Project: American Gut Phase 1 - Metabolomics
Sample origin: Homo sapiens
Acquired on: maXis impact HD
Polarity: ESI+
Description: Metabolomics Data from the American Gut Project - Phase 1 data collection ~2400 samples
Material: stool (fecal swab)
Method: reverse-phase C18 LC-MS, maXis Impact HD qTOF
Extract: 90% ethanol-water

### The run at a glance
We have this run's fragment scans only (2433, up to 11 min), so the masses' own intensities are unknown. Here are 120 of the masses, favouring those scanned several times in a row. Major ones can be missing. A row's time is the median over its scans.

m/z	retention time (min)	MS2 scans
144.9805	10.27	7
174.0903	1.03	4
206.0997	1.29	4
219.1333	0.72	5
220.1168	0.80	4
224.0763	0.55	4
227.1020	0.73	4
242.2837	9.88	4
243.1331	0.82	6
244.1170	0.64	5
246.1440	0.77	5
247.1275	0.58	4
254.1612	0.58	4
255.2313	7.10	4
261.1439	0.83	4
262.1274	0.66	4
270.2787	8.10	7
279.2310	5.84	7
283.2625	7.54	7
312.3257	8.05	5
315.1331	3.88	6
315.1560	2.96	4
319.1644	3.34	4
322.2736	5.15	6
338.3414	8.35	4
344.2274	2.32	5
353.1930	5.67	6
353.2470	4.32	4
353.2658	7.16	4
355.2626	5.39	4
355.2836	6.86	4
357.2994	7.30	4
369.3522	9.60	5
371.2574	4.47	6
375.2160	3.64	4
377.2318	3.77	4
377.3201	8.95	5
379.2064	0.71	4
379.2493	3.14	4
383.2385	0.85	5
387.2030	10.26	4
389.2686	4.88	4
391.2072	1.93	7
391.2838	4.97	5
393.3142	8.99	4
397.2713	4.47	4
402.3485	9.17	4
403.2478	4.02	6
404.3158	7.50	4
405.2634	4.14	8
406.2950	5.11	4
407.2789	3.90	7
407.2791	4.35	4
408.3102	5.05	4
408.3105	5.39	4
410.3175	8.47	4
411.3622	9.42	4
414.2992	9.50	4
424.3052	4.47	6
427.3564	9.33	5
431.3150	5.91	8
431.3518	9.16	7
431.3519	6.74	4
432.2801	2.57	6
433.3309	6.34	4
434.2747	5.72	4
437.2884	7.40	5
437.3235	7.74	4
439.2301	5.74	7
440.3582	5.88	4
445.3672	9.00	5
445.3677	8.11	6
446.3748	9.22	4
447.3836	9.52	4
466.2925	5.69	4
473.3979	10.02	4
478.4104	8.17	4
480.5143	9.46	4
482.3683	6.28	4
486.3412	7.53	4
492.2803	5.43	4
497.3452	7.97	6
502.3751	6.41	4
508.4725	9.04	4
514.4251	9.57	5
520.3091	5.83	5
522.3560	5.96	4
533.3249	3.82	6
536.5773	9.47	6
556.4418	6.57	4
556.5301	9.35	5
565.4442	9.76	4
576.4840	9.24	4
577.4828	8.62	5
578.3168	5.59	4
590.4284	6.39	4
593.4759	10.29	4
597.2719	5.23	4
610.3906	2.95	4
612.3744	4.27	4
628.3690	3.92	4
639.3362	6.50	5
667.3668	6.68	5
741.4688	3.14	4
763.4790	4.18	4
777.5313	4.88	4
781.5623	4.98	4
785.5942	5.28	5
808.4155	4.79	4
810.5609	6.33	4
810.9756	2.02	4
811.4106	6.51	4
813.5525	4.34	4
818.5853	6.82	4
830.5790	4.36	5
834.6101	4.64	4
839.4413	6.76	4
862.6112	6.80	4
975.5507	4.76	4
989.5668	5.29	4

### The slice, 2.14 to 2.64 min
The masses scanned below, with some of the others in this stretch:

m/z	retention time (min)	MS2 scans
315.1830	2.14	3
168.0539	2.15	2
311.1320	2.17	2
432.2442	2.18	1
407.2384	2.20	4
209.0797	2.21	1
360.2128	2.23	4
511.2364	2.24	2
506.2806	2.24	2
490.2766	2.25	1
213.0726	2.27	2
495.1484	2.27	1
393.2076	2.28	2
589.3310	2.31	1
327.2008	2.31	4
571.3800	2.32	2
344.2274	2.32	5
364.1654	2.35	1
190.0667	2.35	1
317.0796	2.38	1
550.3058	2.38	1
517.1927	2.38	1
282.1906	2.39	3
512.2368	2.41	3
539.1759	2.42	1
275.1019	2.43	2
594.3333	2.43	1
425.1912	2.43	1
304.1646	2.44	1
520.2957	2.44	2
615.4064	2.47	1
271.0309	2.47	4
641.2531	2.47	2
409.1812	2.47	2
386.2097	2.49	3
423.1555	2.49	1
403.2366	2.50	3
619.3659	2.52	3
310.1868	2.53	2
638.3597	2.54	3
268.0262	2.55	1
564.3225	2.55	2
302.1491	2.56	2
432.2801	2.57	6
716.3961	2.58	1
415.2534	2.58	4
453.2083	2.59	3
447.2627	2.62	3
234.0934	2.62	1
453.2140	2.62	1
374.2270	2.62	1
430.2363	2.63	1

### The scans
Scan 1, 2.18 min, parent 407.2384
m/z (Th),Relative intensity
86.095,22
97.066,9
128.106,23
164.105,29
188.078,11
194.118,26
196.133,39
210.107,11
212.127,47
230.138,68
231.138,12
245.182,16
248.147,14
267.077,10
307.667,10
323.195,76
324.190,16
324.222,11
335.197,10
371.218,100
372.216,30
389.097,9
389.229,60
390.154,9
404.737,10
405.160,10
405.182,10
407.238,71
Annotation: Ion formula probably C18H35N2O8+. Confidence 0.59.
Peak assignments: 86.095 C5H12N+; 128.106 C7H14NO+; 164.105 C10H14NO+; 196.133 C11H18NO2+; 212.127 C11H18NO3+; 230.138 C11H20NO4+; 231.138 C15H19O2+; 248.147 C11H22NO5+; 323.195 C17H27N2O4+; 371.218 C18H31N2O6+ (loss of 2 H2O); 407.238 C18H35N2O8+ precursor

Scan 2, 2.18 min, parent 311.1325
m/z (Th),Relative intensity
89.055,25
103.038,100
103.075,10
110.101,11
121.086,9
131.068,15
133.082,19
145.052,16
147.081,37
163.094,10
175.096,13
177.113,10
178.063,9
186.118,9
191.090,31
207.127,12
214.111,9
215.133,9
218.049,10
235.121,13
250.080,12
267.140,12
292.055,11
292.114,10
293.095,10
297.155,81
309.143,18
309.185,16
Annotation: Ion formula probably C12H23O9+. Much of the strong signal is not assigned to this ion.

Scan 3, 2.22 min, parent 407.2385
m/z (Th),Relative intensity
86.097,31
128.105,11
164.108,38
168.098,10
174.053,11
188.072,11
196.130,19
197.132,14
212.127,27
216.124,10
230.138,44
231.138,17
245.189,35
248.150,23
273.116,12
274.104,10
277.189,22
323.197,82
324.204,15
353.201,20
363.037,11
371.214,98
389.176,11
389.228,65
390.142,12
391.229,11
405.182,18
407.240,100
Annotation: Neutral losses: H2O to 389.228, 2 H2O to 371.214. Candidate ion formulas, none certain: C18H35N2O8+, score 0.63. The first would be C18H34N2O8 as [M+H]+. Under C18H35N2O8+: fragment formulas: 389.228 C18H33N2O7+, 371.214 C18H31N2O6+, 323.197 C17H27N2O4+, 277.189 C16H25N2O2+, 245.189 C17H25O+, 231.138 C15H19O2+, 230.138 C11H20NO4+, 212.127 C11H18NO3+, 197.132 C15H17+, 174.053 C10H8NO2+, 86.097 C5H12N+. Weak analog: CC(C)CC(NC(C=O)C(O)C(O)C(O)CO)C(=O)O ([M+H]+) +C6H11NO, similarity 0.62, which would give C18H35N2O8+.

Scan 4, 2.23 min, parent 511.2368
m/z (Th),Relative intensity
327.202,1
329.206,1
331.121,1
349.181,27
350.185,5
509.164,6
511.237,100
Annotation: Likely formula C20H40O13 ([M+Na]+, ion C20H40NaO13+). Another ion of the same compound would help confirm this. Confidence 0.81.
Peak assignments: 331.121 C11H23O11+; 349.181 C14H30NaO8+; 511.237 C20H40NaO13+ precursor

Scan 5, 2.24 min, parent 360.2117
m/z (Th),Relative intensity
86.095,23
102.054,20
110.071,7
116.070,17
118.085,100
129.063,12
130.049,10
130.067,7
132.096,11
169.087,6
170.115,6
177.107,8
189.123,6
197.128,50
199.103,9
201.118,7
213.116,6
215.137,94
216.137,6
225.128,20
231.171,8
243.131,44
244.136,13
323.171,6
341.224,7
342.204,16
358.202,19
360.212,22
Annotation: Likely formula C16H29N3O6 ([M+H]+, ion C16H30N3O6+). Confidence 0.96.
Structure candidates for C16H29N3O6 [M+H]+, most likely first: Glu-Ile-Val, CCC(C)C(NC(=O)C(N)CCC(=O)O)C(=O)NC(C(=O)O)C(C)C, p=0.07; Glu-Leu-Val, CC(C)CC(NC(=O)C(N)CCC(=O)O)C(=O)NC(C(=O)O)C(C)C, p=0.07; not listed, p=0.86
Peak assignments: 86.095 C5H12N+; 102.054 C4H8NO2+; 110.071 C5H8N3+; 116.070 C5H10NO2+; 118.085 C5H12NO2+; 130.049 C5H8NO3+; 189.123 C8H17N2O3+; 197.128 C10H17N2O2+; 215.137 C10H19N2O3+; 216.137 C14H18NO+; 243.131 C11H19N2O4+; 360.212 C16H30N3O6+ precursor

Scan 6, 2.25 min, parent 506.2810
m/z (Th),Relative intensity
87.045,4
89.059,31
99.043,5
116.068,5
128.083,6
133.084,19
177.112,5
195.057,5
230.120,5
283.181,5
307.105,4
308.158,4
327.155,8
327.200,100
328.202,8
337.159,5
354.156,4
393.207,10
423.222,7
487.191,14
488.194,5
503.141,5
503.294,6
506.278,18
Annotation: Appears at about the same time as scan 4, and the two masses fit one molecule, C20H40O13, as [M+Na]+ there and [M+NH4]+ here. That would make the ion C20H44NO13+.
Structure candidates for C20H40O13 [M+NH4]+, most likely first: OCCOCCOCCOCCOCCOCCOCCOC1OC(CO)C(O)C(O)C1O (in silico), p=0.16; not listed, p=0.84
Peak assignments: 89.059 C4H9O2+; 99.043 C5H7O2+; 133.084 C6H13O3+; 177.112 C8H17O4+; 327.200 C14H31O8+; 393.207 C18H33O9+; 423.222 C19H35O10+; 506.278 C20H44NO13+ precursor

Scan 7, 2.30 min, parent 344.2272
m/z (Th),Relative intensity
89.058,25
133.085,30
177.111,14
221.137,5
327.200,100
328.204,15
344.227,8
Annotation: C14H30O8, seen as [M+NH4]+; assigned to heptaethylene glycol, OCCOCCOCCOCCOCCOCCOCCO. Confidence 0.97. Class: Organooxygen compounds.
Structure candidates for C14H30O8 [M+NH4]+, most likely first: heptaethylene glycol, OCCOCCOCCOCCOCCOCCOCCO, p=0.97; not listed, p=0.03
Peak assignments: 89.058 C4H9O2+ (*CCOCCO); 133.085 C6H13O3+ (*CCOCCOCCO); 177.111 C8H17O4+ (*CCOCCOCCOCCO); 327.200 C14H31O8+ (loss of NH3); 344.227 C14H34NO8+ precursor

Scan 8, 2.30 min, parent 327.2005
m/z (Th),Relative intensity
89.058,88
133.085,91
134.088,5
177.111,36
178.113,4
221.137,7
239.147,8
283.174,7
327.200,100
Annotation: Elutes with scan 7, and together they fit one molecule, C14H30O8, as [M+NH4]+ there and [M+H]+ here. So this ion is probably C14H31O8+.
Peak assignments: 89.058 C4H9O2+; 133.085 C6H13O3+; 177.111 C8H17O4+; 221.137 C10H21O5+; 239.147 C10H23O6+ (loss of C4H8O2); 283.174 C12H27O7+ (loss of C2H4O); 327.200 C14H31O8+ precursor

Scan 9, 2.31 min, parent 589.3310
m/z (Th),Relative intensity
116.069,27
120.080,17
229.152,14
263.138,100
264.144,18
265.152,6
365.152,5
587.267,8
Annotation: Fragments with one fitting formula: 120.080 C8H10N+, 116.069 C5H10NO2+. Commonly read as 120.080 (phenylalanine immonium), though other structures fit.

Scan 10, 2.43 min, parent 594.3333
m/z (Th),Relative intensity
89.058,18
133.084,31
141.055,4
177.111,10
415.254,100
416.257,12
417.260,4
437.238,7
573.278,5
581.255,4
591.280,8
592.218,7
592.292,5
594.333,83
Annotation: Composition C24H52NO15+; not identified further. Confidence 0.98. Class: Organooxygen compounds.
Peak assignments: 89.058 C4H9O2+; 141.055 C7H9O3+; 177.111 C8H17O4+; 594.333 C24H52NO15+ precursor

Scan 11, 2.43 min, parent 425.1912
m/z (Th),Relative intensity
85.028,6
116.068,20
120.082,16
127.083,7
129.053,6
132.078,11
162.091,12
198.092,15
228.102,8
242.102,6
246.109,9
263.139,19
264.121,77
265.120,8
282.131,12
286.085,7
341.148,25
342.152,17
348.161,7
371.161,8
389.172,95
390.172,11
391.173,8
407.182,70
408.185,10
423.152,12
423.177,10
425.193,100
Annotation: Neutral losses: C6H10O5 to 263.139. Fragments with one fitting formula: 85.028 C4H5O2+.

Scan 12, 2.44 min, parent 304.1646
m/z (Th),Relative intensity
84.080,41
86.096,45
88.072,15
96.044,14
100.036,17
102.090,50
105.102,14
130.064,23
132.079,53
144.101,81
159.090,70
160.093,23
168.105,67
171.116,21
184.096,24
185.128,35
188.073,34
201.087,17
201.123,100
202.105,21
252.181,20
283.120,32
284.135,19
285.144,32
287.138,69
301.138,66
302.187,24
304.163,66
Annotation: Likely formula C16H21N3O3 ([M+H]+, ion C16H22N3O3+). Confidence 0.77.
Structure candidates for C16H21N3O3 [M+H]+, most likely first: tryptophylvaline, CC(C)C(NC(=O)C(N)Cc1c[nH]c2ccccc12)C(=O)O, p=0.19; Val-trp, CC(C)C(N)C(=O)NC(Cc1c[nH]c2ccccc12)C(=O)O, p=0.16; CC(C)(C)OC(=O)NC(Cc1c[nH]c2ccccc12)C(N)=O, p=0.05; not listed, p=0.60
Peak assignments: 84.080 C5H10N+; 86.096 C5H12N+; 96.044 C5H6NO+; 102.090 C5H12NO+; 105.102 C4H13N2O+; 130.064 C9H8N+; 132.079 C9H10N+; 144.101 C7H14NO2+; 159.090 C10H11N2+; 171.116 C13H15+; 184.096 C9H14NO3+; 185.128 C9H17N2O2+; 201.123 C9H17N2O3+; 285.144 C16H19N3O2+•; 287.138 C16H19N2O3+ (loss of NH3); 304.163 C16H22N3O3+ precursor

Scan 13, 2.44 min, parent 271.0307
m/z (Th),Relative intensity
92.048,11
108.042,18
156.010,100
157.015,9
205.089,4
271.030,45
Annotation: C9H10N4O2S2, seen as [M+H]+. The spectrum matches sulfamethizole, Cc1nnc(NS(=O)(=O)c2ccc(N)cc2)s1 (MSI level 2). Class: Benzenoids > Benzene and substituted derivatives.
Peak assignments: 92.048 C6H6N+ (*c1ccc(N)cc1); 156.010 C6H6NO2S+ (*S(=O)(=O)c1ccc(N)cc1); 271.030 C9H11N4O2S2+ precursor

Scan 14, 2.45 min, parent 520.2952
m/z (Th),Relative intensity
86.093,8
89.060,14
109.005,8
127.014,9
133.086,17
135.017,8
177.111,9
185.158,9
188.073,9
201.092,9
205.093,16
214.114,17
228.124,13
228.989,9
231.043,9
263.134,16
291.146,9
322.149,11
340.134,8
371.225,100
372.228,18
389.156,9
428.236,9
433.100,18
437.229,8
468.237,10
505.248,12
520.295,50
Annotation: Ion formula probably C21H46NO13+. This spectrum alone may not be enough to confirm it. Confidence 0.56.
Peak assignments: 89.060 C4H9O2+; 133.086 C6H13O3+; 177.111 C8H17O4+; 371.225 C16H35O9+; 468.237 C20H38NO11+; 520.295 C21H46NO13+ precursor

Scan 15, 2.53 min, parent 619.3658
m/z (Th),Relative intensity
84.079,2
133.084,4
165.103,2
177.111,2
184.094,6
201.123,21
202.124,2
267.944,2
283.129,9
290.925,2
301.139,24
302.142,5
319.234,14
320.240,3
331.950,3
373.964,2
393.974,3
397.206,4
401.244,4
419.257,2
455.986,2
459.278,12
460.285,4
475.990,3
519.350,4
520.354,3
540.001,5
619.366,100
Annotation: Likely Desferrioxamine G1, NCCCCCN(O)C(=O)CCC(O)=NCCCCCN(O)C(=O)CCC(O)=NCCCCCN(O)C(=O)CCC(=O)O or a close isomer (C27H50N6O10, [M+H]+). Confidence 0.73. Class: Fatty Acyls. A better scan would help confirm this.
Structure candidates for C27H50N6O10 [M+H]+, most likely first: Desferrioxamine G1, NCCCCCN(O)C(=O)CCC(O)=NCCCCCN(O)C(=O)CCC(O)=NCCCCCN(O)C(=O)CCC(=O)O, p=0.43; not listed, p=0.57
Peak assignments: 201.123 C9H17N2O3+; 401.244 C16H37N2O9+; 419.257 C17H35N6O6+; 459.278 C21H39N4O7+; 519.350 C23H47N6O7+; 520.354 C25H50N3O8+ (loss of C2HN3O2); 619.366 C27H51N6O10+ precursor

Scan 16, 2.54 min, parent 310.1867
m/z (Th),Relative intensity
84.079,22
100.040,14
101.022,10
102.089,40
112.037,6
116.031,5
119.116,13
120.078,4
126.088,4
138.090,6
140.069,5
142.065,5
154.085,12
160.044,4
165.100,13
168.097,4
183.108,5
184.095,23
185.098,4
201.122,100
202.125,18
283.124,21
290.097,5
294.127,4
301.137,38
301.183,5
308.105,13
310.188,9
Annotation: Fragments with one fitting formula: 142.065 C10H8N+, 119.116 C5H15N2O+, 101.022 C4H5O3+.

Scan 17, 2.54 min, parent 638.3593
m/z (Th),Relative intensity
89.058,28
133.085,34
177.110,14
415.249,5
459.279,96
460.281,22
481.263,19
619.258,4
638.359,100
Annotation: Composition C26H56NO16+; not identified further. Confidence 0.97. Class: Organooxygen compounds.
Peak assignments: 89.058 C4H9O2+; 133.085 C6H13O3+; 177.110 C8H17O4+; 415.249 C18H39O10+; 638.359 C26H56NO16+ precursor

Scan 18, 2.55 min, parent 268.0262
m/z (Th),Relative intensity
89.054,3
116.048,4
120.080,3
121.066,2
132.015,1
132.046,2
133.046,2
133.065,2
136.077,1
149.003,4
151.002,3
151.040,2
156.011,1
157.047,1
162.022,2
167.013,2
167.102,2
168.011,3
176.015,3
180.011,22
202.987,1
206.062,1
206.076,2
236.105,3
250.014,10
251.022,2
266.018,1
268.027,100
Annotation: Likely formula C11H9NO5S ([M+H]+, ion C11H10NO5S+). A better scan would help confirm this. Confidence 0.73.
Peak assignments: 116.048 C8H6N+; 120.080 C8H10N+; 133.065 C9H9O+; 156.011 C6H6NO2S+; 168.011 C7H6NO2S+; 176.015 C9H6NOS+ (loss of C2H4O4); 180.011 C8H6NO2S+ (loss of C3H4O3); 250.014 C11H8NO4S+ (loss of H2O); 268.027 C11H10NO5S+ precursor

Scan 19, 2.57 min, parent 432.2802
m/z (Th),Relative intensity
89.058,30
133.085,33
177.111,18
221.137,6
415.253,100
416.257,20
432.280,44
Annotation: Likely Nonaethylene glycol, OCCOCCOCCOCCOCCOCCOCCOCCOCCO (C18H38O10, [M+NH4]+). Confidence 0.87. Class: Organooxygen compounds.
Structure candidates for C18H38O10 [M+NH4]+, most likely first: Nonaethylene glycol, OCCOCCOCCOCCOCCOCCOCCOCCOCCO, p=0.87; not listed, p=0.13
Peak assignments: 89.058 C4H9O2+ (*CCOCCO); 133.085 C6H13O3+ (*CCOCCOCCO); 177.111 C8H17O4+ (*CCOCCOCCOCCO); 221.137 C10H21O5+ (*CCOCCOCCOCCOCCO); 415.253 C18H39O10+ (loss of NH3); 432.280 C18H42NO10+ precursor

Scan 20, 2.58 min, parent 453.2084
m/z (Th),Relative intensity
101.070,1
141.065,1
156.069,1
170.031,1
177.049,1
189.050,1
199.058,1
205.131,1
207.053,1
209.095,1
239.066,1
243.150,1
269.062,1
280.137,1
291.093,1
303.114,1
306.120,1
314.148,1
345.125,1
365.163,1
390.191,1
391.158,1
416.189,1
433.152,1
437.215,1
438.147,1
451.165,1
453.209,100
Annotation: Comes out with scan 19, and together they fit one molecule, C18H38O10, as [M+NH4]+ there and [M+K]+ here. That would make the ion C18H38KO10+.

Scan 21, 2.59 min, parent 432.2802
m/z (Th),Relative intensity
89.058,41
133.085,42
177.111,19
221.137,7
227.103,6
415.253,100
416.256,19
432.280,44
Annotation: Likely Nonaethylene glycol, OCCOCCOCCOCCOCCOCCOCCOCCOCCO (C18H38O10, [M+NH4]+). Confidence 0.87.
Structure candidates for C18H38O10 [M+NH4]+, most likely first: Nonaethylene glycol, OCCOCCOCCOCCOCCOCCOCCOCCOCCO, p=0.87; not listed, p=0.13
Peak assignments: 89.058 C4H9O2+ (*CCOCCO); 133.085 C6H13O3+ (*CCOCCOCCO); 177.111 C8H17O4+ (*CCOCCOCCOCCO); 221.137 C10H21O5+ (*CCOCCOCCOCCOCCO); 227.103 C15H15O2+; 415.253 C18H39O10+ (loss of NH3); 432.280 C18H42NO10+ precursor

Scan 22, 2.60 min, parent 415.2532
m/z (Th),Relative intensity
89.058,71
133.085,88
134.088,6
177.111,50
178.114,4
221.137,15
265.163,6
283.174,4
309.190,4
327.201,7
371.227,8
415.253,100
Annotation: Elutes with scan 19, and together they fit one molecule, C18H38O10, as [M+NH4]+ there and [M+H]+ here. C18H38O10, seen as [M+H]+. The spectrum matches Nonaethylene glycol, C(COCCO)OCCOCCOCCOCCOCCOCCOCCO (MSI level 2). Class: Organooxygen compounds.
Peak assignments: 89.058 C4H9O2+ (*CCOCCO); 133.085 C6H13O3+ (*CCOCCOCCO); 177.111 C8H17O4+ (*CCOCCOCCOCCO); 221.137 C10H21O5+ (*CCOCCOCCOCCOCCO); 265.163 C12H25O6+ (*CCOCCOCCOCCOCCOCCO); 283.174 C12H27O7+ (*OCCOCCOCCOCCOCCOCCO); 309.190 C14H29O7+ (*CCOCCOCCOCCOCCOCCOCCO); 327.201 C14H31O8+ (*OCCOCCOCCOCCOCCOCCOCCO); 371.227 C16H35O9+ (loss of C2H4O); 415.253 C18H39O10+ precursor

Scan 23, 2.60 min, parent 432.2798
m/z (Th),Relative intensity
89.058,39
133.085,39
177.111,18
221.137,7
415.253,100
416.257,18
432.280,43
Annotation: Likely Nonaethylene glycol, OCCOCCOCCOCCOCCOCCOCCOCCOCCO (C18H38O10, [M+NH4]+). Confidence 0.87. Class: Organooxygen compounds.
Structure candidates for C18H38O10 [M+NH4]+, most likely first: Nonaethylene glycol, OCCOCCOCCOCCOCCOCCOCCOCCOCCO, p=0.87; not listed, p=0.13
Peak assignments: 89.058 C4H9O2+ (*CCOCCO); 133.085 C6H13O3+ (*CCOCCOCCO); 177.111 C8H17O4+ (*CCOCCOCCOCCO); 221.137 C10H21O5+ (*CCOCCOCCOCCOCCO); 415.253 C18H39O10+ (loss of NH3); 432.280 C18H42NO10+ precursor

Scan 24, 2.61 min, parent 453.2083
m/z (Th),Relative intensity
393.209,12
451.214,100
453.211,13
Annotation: Elutes with scan 19, and the two masses fit one molecule, C18H38O10, as [M+NH4]+ there and [M+K]+ here. So this ion is probably C18H38KO10+.

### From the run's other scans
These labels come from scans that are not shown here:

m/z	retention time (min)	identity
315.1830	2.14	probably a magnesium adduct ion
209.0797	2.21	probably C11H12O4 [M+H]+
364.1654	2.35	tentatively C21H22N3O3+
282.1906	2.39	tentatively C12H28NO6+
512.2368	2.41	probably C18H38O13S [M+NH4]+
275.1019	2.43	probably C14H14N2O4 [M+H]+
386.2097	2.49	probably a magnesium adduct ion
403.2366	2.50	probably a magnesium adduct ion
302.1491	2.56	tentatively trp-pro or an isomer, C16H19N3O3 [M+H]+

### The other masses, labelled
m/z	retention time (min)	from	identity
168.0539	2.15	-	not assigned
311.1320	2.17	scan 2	tentatively C12H23O9+ (the spectrum may be mixed)
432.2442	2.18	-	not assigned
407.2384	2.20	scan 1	tentatively C18H35N2O8+
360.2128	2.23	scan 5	probably C16H29N3O6 [M+H]+
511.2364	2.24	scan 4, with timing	probably [M+Na]+ of the molecule that gives 506.2806 (C20H40O13), in a PEG-type series, so probably a contaminant
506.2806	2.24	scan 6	probably C20H40O13 [M+NH4]+, in a PEG-type series, so probably a contaminant
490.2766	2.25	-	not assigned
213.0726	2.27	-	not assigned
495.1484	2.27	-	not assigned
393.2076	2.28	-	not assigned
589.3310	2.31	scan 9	not assigned
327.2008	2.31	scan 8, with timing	probably [M+H]+ of the molecule that gives 344.2274 (heptaethylene glycol), usually a lab contaminant
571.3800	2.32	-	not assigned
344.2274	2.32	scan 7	heptaethylene glycol, C14H30O8 [M+NH4]+, usually a lab contaminant
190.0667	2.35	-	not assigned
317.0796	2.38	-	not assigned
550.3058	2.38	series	likely a PEG-type polymer or detergent, in a series 44.026 Da apart in neutral mass
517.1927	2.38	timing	probably [M+Na]+ of the molecule that gives 512.2368 (C18H38O13S)
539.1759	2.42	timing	probably [M+2Na-H]+ of the molecule that gives 512.2368 (C18H38O13S)
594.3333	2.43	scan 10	C24H52NO15+, in a PEG-type series, so probably a contaminant
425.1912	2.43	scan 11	not assigned
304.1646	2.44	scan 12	probably C16H21N3O3 [M+H]+
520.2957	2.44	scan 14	tentatively C21H46NO13+
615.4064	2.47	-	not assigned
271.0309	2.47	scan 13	putatively sulfamethizole, C9H10N4O2S2 [M+H]+, often an added standard
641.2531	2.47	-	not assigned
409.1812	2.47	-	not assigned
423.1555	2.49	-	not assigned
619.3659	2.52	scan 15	likely Desferrioxamine G1 or an isomer, C27H50N6O10 [M+H]+
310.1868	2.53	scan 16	not assigned
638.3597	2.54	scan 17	C26H56NO16+, in a PEG-type series, so probably a contaminant
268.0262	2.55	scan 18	probably C11H9NO5S [M+H]+
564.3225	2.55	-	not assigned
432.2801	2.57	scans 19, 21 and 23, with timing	probably [M+NH4]+ of the molecule that gives 415.2534 (putatively Nonaethylene glycol), usually a lab contaminant
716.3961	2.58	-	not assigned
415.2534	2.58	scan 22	putatively Nonaethylene glycol, C18H38O10 [M+H]+, usually a lab contaminant
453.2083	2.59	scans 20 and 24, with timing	probably [M+K]+ of the molecule that gives 415.2534 (putatively Nonaethylene glycol), usually a lab contaminant
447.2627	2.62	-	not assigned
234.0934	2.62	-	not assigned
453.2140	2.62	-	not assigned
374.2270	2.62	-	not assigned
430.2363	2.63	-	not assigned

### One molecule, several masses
- At 2.24 min, 2 masses probably come from one molecule, C20H40O13, in a PEG-type series, so probably a contaminant: 506.2806 [M+NH4]+ and 511.2364 [M+Na]+.
- At 2.32 min, 2 masses probably come from one molecule, heptaethylene glycol (C14H30O8), usually a lab contaminant: 344.2274 [M+NH4]+ and 327.2008 [M+H]+.
- At 2.41 min, 3 masses probably come from one molecule, C18H38O13S: 512.2368 [M+NH4]+, 517.1927 [M+Na]+ and 539.1759 [M+2Na-H]+.
- At 2.58 min, 3 masses probably come from one molecule, putatively Nonaethylene glycol (C18H38O10), usually a lab contaminant: 415.2534 [M+H]+, 432.2801 [M+NH4]+ and 453.2083 [M+K]+.